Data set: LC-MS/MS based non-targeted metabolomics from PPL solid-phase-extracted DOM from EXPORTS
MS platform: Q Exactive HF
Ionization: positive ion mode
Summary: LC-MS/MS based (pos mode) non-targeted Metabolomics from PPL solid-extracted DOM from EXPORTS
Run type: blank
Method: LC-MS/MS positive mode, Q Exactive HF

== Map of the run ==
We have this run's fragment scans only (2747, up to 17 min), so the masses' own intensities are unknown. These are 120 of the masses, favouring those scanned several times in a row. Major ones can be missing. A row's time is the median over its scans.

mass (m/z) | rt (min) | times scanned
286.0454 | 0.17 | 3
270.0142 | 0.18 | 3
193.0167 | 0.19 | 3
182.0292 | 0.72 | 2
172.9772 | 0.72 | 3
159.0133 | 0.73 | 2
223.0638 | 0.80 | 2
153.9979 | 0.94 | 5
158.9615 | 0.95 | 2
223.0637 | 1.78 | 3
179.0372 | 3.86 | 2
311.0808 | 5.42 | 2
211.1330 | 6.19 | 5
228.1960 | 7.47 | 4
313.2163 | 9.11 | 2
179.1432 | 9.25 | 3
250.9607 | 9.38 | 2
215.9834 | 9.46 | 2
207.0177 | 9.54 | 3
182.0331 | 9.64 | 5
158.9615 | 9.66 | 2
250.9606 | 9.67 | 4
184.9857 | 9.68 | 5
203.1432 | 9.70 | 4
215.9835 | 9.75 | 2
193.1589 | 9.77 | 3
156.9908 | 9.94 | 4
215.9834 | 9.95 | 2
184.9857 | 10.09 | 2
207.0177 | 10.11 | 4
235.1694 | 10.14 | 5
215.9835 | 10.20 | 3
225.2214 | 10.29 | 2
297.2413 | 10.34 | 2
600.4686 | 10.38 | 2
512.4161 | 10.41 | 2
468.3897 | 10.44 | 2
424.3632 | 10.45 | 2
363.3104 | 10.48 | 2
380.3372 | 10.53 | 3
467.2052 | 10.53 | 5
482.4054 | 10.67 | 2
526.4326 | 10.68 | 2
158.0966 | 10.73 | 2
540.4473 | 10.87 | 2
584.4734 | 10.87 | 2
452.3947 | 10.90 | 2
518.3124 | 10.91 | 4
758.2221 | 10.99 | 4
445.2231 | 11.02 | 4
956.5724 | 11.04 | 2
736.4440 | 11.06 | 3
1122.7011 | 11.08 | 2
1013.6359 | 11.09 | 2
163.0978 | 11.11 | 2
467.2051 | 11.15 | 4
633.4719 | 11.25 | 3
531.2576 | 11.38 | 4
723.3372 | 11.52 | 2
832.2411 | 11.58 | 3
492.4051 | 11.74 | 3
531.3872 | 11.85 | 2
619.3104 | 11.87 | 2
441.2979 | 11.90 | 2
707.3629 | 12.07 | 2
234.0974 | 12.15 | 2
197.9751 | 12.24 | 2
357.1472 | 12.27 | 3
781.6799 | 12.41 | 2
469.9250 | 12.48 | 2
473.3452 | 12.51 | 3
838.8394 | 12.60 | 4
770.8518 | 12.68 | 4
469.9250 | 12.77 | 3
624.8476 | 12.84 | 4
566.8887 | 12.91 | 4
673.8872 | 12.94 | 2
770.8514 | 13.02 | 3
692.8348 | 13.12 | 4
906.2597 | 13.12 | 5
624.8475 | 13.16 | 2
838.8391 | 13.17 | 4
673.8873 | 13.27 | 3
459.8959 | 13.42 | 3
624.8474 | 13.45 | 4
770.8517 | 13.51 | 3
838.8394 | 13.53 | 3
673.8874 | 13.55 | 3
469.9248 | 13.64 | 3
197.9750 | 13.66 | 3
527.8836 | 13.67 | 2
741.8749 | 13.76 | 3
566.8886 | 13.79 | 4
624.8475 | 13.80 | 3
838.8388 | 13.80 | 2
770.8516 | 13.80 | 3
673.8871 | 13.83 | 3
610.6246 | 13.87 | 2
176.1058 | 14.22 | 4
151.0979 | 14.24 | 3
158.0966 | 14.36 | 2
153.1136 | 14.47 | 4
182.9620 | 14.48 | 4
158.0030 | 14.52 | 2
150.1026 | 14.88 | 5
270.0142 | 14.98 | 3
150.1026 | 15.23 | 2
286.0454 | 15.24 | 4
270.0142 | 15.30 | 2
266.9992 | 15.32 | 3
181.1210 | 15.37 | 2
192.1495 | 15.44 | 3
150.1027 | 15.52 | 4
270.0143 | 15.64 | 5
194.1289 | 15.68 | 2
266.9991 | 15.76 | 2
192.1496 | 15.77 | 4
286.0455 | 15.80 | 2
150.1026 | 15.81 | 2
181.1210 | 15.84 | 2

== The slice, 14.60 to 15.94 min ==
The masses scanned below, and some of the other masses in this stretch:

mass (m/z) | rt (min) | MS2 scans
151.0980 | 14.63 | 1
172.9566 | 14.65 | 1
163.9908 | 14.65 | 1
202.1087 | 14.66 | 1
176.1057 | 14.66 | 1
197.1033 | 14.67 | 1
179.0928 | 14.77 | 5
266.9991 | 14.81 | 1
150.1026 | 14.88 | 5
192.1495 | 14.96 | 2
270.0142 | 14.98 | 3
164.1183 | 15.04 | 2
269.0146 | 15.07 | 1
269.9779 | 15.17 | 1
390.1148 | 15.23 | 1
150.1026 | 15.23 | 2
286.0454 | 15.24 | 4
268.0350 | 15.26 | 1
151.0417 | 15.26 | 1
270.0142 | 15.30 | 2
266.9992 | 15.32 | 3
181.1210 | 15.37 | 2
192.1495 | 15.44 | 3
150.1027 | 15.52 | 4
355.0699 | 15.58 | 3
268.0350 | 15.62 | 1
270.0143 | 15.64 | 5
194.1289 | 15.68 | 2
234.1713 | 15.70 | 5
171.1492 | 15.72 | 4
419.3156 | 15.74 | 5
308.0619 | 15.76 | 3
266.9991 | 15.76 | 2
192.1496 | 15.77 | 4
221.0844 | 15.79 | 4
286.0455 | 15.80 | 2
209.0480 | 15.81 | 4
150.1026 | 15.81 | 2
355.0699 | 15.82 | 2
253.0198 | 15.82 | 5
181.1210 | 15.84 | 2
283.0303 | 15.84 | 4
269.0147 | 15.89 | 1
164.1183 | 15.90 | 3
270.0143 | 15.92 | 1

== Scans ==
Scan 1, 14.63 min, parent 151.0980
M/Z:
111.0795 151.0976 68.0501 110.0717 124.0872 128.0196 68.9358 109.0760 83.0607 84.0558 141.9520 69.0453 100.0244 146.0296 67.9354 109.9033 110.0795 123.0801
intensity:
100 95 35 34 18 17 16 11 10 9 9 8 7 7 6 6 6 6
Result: Composition C7H11N4+; not identified further.
Assigned peaks:
  151.0976 C7H11N4+ precursor
  124.0872 C6H10N3+ (loss of HCN)
  110.0717 C5H8N3+ (loss of C2H3N)
  109.0760 C6H9N2+ (loss of CH2N2)
  84.0558 C3H6N3+ (loss of C4H5N)
  83.0607 C4H7N2+ (loss of C3H4N2)
  69.0453 C3H5N2+ (loss of C4H6N2)
  68.0501 C4H6N+ (loss of C3H5N3)

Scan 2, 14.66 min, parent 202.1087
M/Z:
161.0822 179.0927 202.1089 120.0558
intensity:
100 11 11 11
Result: Composition C10H12N5+; not identified further.
Assigned peaks:
  202.1089 C10H12N5+ precursor
  161.0822 C8H9N4+ (loss of C2H3N)
  120.0558 C6H6N3+ (loss of C4H6N2)

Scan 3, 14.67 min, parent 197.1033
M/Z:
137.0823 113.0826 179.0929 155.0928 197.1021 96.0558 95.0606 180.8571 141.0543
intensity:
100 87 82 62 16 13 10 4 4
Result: C8H13N4O2+; most likely C8H12N4O2 as [M+H]+. No structure assigned.
Assigned peaks:
  197.1021 C8H13N4O2+ precursor
  179.0929 C8H11N4O+ (loss of H2O)
  155.0928 C6H11N4O+ (loss of C2H2O)
  137.0823 C6H9N4+ (loss of C2H4O2)
  113.0826 C4H9N4+ (loss of C4H4O2)
  96.0558 C4H6N3+
  95.0606 C5H7N2+

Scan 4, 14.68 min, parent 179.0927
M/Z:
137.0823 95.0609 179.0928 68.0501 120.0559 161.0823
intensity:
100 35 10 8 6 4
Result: Composition C8H11N4O+; not identified further.
Assigned peaks:
  179.0928 C8H11N4O+ precursor
  161.0823 C8H9N4+ (loss of H2O)
  137.0823 C6H9N4+ (loss of C2H2O)
  120.0559 C6H6N3+ (loss of C2H5NO)
  95.0609 C5H7N2+ (loss of C3H4N2O)
  68.0501 C4H6N+

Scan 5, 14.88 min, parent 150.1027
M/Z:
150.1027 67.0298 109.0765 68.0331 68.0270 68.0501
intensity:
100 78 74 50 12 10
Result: Composition C8H12N3+; not identified further.
Assigned peaks:
  150.1027 C8H12N3+ precursor
  109.0765 C6H9N2+ (loss of C2H3N)
  68.0501 C4H6N+ (loss of C4H6N2)
  67.0298 C3H3N2+ (loss of C5H9N)

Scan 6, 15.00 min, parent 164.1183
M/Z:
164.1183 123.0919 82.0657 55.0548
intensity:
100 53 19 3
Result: Composition C9H14N3+; not identified further.
Assigned peaks:
  164.1183 C9H14N3+ precursor
  123.0919 C7H11N2+ (loss of C2H3N)
  82.0657 C5H8N+ (loss of C4H6N2)
  55.0548 C4H7+

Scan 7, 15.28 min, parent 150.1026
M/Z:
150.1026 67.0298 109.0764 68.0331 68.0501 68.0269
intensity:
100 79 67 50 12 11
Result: Composition C8H12N3+; not identified further.
Assigned peaks:
  150.1026 C8H12N3+ precursor
  109.0764 C6H9N2+ (loss of C2H3N)
  68.0501 C4H6N+ (loss of C4H6N2)
  67.0298 C3H3N2+ (loss of C5H9N)

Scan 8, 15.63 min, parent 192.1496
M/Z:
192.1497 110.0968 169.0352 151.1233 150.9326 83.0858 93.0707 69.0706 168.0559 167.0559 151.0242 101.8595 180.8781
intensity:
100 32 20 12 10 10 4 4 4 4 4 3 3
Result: Ion formula probably C11H18N3+.
Assigned peaks:
  192.1497 C11H18N3+ precursor
  151.1233 C9H15N2+ (loss of C2H3N)
  110.0968 C7H12N+ (loss of C4H6N2)
  93.0707 C7H9+ (loss of C4H9N3)
  83.0858 C6H11+
  69.0706 C5H9+
Chance of each structure for C11H17N3 [M+H]+:
  2-cyclohexyl-4,6-dimethyl-1,3,5-triazine, Cc1nc(C)nc(C2CCCCC2)n1 14%
  something else 86%

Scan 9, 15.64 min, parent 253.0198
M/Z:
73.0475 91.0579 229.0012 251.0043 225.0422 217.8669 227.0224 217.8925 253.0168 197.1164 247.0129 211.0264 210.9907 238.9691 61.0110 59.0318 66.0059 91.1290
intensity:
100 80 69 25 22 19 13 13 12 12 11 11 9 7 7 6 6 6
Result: Probably not a sample metabolite as such: iron adduct ion, FeC7H17O4S+.

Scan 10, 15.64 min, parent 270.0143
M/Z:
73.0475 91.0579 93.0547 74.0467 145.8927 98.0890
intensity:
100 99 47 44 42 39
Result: Reads as siloxane background ion.

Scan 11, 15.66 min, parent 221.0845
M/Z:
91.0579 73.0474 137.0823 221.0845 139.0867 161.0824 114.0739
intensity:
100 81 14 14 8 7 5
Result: Reads as metal adduct ion.

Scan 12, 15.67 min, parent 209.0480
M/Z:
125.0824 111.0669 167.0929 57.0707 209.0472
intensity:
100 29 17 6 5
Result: Not annotated.

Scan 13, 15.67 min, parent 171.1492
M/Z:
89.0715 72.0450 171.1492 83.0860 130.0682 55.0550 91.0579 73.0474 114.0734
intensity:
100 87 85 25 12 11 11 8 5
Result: C9H19N2O+; most likely C9H18N2O as [M+H]+. No structure assigned.
Assigned peaks:
  171.1492 C9H19N2O+ precursor
  89.0715 C3H9N2O+ (loss of C6H10)
  83.0860 C6H11+ (loss of C3H8N2O)
  72.0450 C3H6NO+ (loss of C6H13N)
  55.0550 C4H7+
Chance of each structure for C9H18N2O [M+H]+:
  3-Cyclohexyl-1,1-dimethylurea, CN(C)C(=O)NC1CCCCC1 14%
  something else 86%

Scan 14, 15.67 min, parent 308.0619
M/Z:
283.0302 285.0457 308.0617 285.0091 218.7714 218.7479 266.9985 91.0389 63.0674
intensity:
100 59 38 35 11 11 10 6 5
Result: Reads as metal adduct ion.

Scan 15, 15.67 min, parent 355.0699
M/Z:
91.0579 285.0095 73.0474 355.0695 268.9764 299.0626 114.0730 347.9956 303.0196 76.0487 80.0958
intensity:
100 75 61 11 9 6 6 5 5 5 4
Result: Reads as siloxane background ion.

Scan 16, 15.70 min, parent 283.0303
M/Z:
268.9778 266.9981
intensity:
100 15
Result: Reads as inorganic or metal-containing ion.

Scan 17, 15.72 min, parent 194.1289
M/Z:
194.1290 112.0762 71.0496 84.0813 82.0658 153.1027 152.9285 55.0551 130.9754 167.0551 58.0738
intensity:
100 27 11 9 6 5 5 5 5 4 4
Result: Composition C10H16N3O+; not identified further.
Assigned peaks:
  194.1290 C10H16N3O+ precursor
  153.1027 C8H13N2O+ (loss of C2H3N)
  112.0762 C6H10NO+ (loss of C4H6N2)
  84.0813 C5H10N+
  82.0658 C5H8N+
  71.0496 C4H7O+
  55.0551 C4H7+

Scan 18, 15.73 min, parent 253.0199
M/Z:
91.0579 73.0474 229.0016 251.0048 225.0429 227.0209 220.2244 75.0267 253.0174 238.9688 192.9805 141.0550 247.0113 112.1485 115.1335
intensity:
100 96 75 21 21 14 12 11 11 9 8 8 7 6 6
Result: Probably not a sample metabolite as such: iron adduct ion, FeC7H17O4S+.

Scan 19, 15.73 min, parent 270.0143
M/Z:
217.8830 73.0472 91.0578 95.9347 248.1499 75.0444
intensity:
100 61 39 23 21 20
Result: Reads as siloxane background ion. This scan alone may not settle the call.

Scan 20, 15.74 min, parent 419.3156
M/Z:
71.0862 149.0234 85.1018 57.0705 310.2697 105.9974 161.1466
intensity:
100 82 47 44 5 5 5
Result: C26H43O4+; most likely C26H42O4 as [M+H]+. No structure assigned. Class: Benzene and substituted derivatives.
Assigned peaks:
  149.0234 C8H5O3+
  85.1018 C6H13+
  71.0862 C5H11+
  57.0705 C4H9+

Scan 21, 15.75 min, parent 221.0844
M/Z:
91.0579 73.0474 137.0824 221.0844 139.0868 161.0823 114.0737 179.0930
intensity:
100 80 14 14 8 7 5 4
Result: Reads as metal adduct ion.

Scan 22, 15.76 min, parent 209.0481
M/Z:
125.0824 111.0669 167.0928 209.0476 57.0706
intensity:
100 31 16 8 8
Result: Not annotated.

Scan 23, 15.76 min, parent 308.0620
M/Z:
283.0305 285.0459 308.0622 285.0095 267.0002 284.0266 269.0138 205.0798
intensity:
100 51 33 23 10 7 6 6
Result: Reads as metal adduct ion.

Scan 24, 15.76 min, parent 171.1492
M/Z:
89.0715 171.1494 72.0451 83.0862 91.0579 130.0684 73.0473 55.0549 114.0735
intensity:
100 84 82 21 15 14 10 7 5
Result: C9H19N2O+; most likely C9H18N2O as [M+H]+. No structure assigned.
Assigned peaks:
  171.1494 C9H19N2O+ precursor
  89.0715 C3H9N2O+ (loss of C6H10)
  83.0862 C6H11+ (loss of C3H8N2O)
  72.0451 C3H6NO+ (loss of C6H13N)
  55.0549 C4H7+
Chance of each structure for C9H18N2O [M+H]+:
  3-Cyclohexyl-1,1-dimethylurea, CN(C)C(=O)NC1CCCCC1 14%
  something else 86%

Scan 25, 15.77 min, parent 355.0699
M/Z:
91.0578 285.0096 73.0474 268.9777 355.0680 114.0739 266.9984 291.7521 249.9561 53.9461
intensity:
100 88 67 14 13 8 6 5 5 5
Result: Reads as siloxane background ion.

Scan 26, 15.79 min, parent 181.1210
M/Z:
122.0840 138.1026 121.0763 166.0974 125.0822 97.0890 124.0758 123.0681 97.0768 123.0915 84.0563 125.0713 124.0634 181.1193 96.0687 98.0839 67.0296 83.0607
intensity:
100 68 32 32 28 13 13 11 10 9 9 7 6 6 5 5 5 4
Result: No annotation.

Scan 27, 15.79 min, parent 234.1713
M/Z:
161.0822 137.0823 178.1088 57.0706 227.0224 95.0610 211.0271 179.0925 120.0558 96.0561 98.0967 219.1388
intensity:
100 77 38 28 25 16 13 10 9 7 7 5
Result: C12H20N5+; most likely C12H19N5 as [M+H]+. No structure assigned.
Assigned peaks:
  178.1088 C8H12N5+ (loss of C4H8)
  161.0822 C8H9N4+ (loss of C4H11N)
  137.0823 C6H9N4+ (loss of C6H11N)
  120.0558 C6H6N3+
  98.0967 C6H12N+
  96.0561 C4H6N3+
  95.0610 C5H7N2+
  57.0706 C4H9+

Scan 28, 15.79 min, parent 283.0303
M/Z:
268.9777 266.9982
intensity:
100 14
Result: Reads as inorganic or metal-containing ion.

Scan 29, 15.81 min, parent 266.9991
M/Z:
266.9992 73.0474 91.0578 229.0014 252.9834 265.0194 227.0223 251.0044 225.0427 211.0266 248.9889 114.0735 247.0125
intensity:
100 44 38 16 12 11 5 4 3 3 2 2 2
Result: Reads as metal adduct ion.

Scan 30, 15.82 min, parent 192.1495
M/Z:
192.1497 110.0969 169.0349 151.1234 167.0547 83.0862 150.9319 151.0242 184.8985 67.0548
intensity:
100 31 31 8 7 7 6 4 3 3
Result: Ion formula probably C11H18N3+.

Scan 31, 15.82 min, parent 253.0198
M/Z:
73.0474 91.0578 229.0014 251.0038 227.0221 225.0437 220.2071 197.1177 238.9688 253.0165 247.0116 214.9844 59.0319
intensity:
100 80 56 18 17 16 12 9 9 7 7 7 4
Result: Probably not a sample metabolite as such: iron adduct ion, FeC7H17O4S+.

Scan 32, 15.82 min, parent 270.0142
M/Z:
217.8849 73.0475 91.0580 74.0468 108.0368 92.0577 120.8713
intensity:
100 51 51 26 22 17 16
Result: Reads as siloxane background ion. This scan alone may not settle the call.

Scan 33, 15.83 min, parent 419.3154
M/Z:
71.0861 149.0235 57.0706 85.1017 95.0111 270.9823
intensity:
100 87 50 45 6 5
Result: C26H43O4+; most likely C26H42O4 as [M+H]+. No structure assigned. Class: Benzene and substituted derivatives.
Assigned peaks:
  149.0235 C8H5O3+
  85.1017 C6H13+
  71.0861 C5H11+
  57.0706 C4H9+

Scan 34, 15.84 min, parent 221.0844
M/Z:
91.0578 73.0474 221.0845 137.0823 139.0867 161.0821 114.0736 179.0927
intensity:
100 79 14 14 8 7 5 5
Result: Reads as metal adduct ion.

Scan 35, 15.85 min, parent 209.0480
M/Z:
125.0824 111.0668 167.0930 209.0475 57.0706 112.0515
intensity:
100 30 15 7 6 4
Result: Unknown.

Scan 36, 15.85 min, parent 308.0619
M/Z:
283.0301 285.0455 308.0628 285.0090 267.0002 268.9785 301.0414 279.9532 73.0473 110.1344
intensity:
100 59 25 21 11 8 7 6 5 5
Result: Reads as metal adduct ion.

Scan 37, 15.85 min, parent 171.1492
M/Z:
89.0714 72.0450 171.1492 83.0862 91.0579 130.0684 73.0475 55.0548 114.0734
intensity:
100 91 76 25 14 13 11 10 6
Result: C9H19N2O+; most likely C9H18N2O as [M+H]+. No structure assigned.
Assigned peaks:
  171.1492 C9H19N2O+ precursor
  89.0714 C3H9N2O+ (loss of C6H10)
  83.0862 C6H11+ (loss of C3H8N2O)
  72.0450 C3H6NO+ (loss of C6H13N)
  55.0548 C4H7+
Chance of each structure for C9H18N2O [M+H]+:
  3-Cyclohexyl-1,1-dimethylurea, CN(C)C(=O)NC1CCCCC1 14%
  something else 86%

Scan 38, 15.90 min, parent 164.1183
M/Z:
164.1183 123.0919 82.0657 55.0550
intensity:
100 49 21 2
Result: Composition C9H14N3+; not identified further.
Assigned peaks:
  164.1183 C9H14N3+ precursor
  123.0919 C7H11N2+ (loss of C2H3N)
  82.0657 C5H8N+ (loss of C4H6N2)
  55.0550 C4H7+

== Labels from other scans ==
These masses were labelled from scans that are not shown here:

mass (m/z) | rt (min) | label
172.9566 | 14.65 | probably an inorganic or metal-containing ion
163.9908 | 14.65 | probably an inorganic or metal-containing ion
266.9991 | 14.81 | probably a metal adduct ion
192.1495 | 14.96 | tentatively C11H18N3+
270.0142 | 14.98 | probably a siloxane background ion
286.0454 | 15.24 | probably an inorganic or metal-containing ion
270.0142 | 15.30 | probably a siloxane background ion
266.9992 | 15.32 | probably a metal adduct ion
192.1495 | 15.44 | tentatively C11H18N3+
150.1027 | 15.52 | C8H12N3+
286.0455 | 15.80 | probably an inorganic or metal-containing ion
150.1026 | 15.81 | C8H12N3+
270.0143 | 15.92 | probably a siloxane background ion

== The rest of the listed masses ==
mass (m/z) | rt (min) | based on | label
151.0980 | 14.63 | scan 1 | C7H11N4+
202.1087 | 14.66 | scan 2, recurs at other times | C10H12N5+ (perhaps background, or a peak's tail)
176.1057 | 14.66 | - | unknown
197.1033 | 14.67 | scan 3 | probably C8H12N4O2 [M+H]+
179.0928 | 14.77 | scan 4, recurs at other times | C8H11N4O+ (perhaps background, or a peak's tail)
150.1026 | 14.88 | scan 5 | C8H12N3+
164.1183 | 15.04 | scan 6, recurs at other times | C9H14N3+ (perhaps background, or a peak's tail)
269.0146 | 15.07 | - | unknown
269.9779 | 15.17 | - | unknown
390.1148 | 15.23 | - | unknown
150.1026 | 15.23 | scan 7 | C8H12N3+
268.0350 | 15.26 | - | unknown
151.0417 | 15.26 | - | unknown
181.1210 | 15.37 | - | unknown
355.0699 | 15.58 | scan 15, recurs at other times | probably a siloxane background ion (perhaps background, or a peak's tail)
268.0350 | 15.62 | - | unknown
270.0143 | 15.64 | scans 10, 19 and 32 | probably a siloxane background ion
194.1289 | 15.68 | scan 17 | C10H16N3O+
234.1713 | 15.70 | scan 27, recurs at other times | probably C12H19N5 [M+H]+ (perhaps background, or a peak's tail)
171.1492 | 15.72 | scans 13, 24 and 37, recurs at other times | probably C9H18N2O [M+H]+ (perhaps background, or a peak's tail)
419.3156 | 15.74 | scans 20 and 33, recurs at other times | probably C26H42O4 [M+H]+ (perhaps background, or a peak's tail)
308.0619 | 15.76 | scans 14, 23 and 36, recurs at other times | probably a metal adduct ion (perhaps background, or a peak's tail)
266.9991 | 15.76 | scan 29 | probably a metal adduct ion
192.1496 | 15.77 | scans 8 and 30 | tentatively C11H18N3+
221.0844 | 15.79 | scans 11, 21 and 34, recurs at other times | probably a metal adduct ion (perhaps background, or a peak's tail)
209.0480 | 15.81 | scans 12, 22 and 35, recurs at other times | unknown (perhaps background, or a peak's tail)
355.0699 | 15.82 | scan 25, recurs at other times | probably a siloxane background ion (perhaps background, or a peak's tail)
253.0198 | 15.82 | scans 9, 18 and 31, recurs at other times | probably an iron adduct ion (perhaps background, or a peak's tail)
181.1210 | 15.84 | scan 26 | unknown
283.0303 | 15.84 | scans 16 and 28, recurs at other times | probably an inorganic or metal-containing ion (perhaps background, or a peak's tail)
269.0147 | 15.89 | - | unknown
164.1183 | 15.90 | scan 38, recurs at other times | C9H14N3+ (perhaps background, or a peak's tail)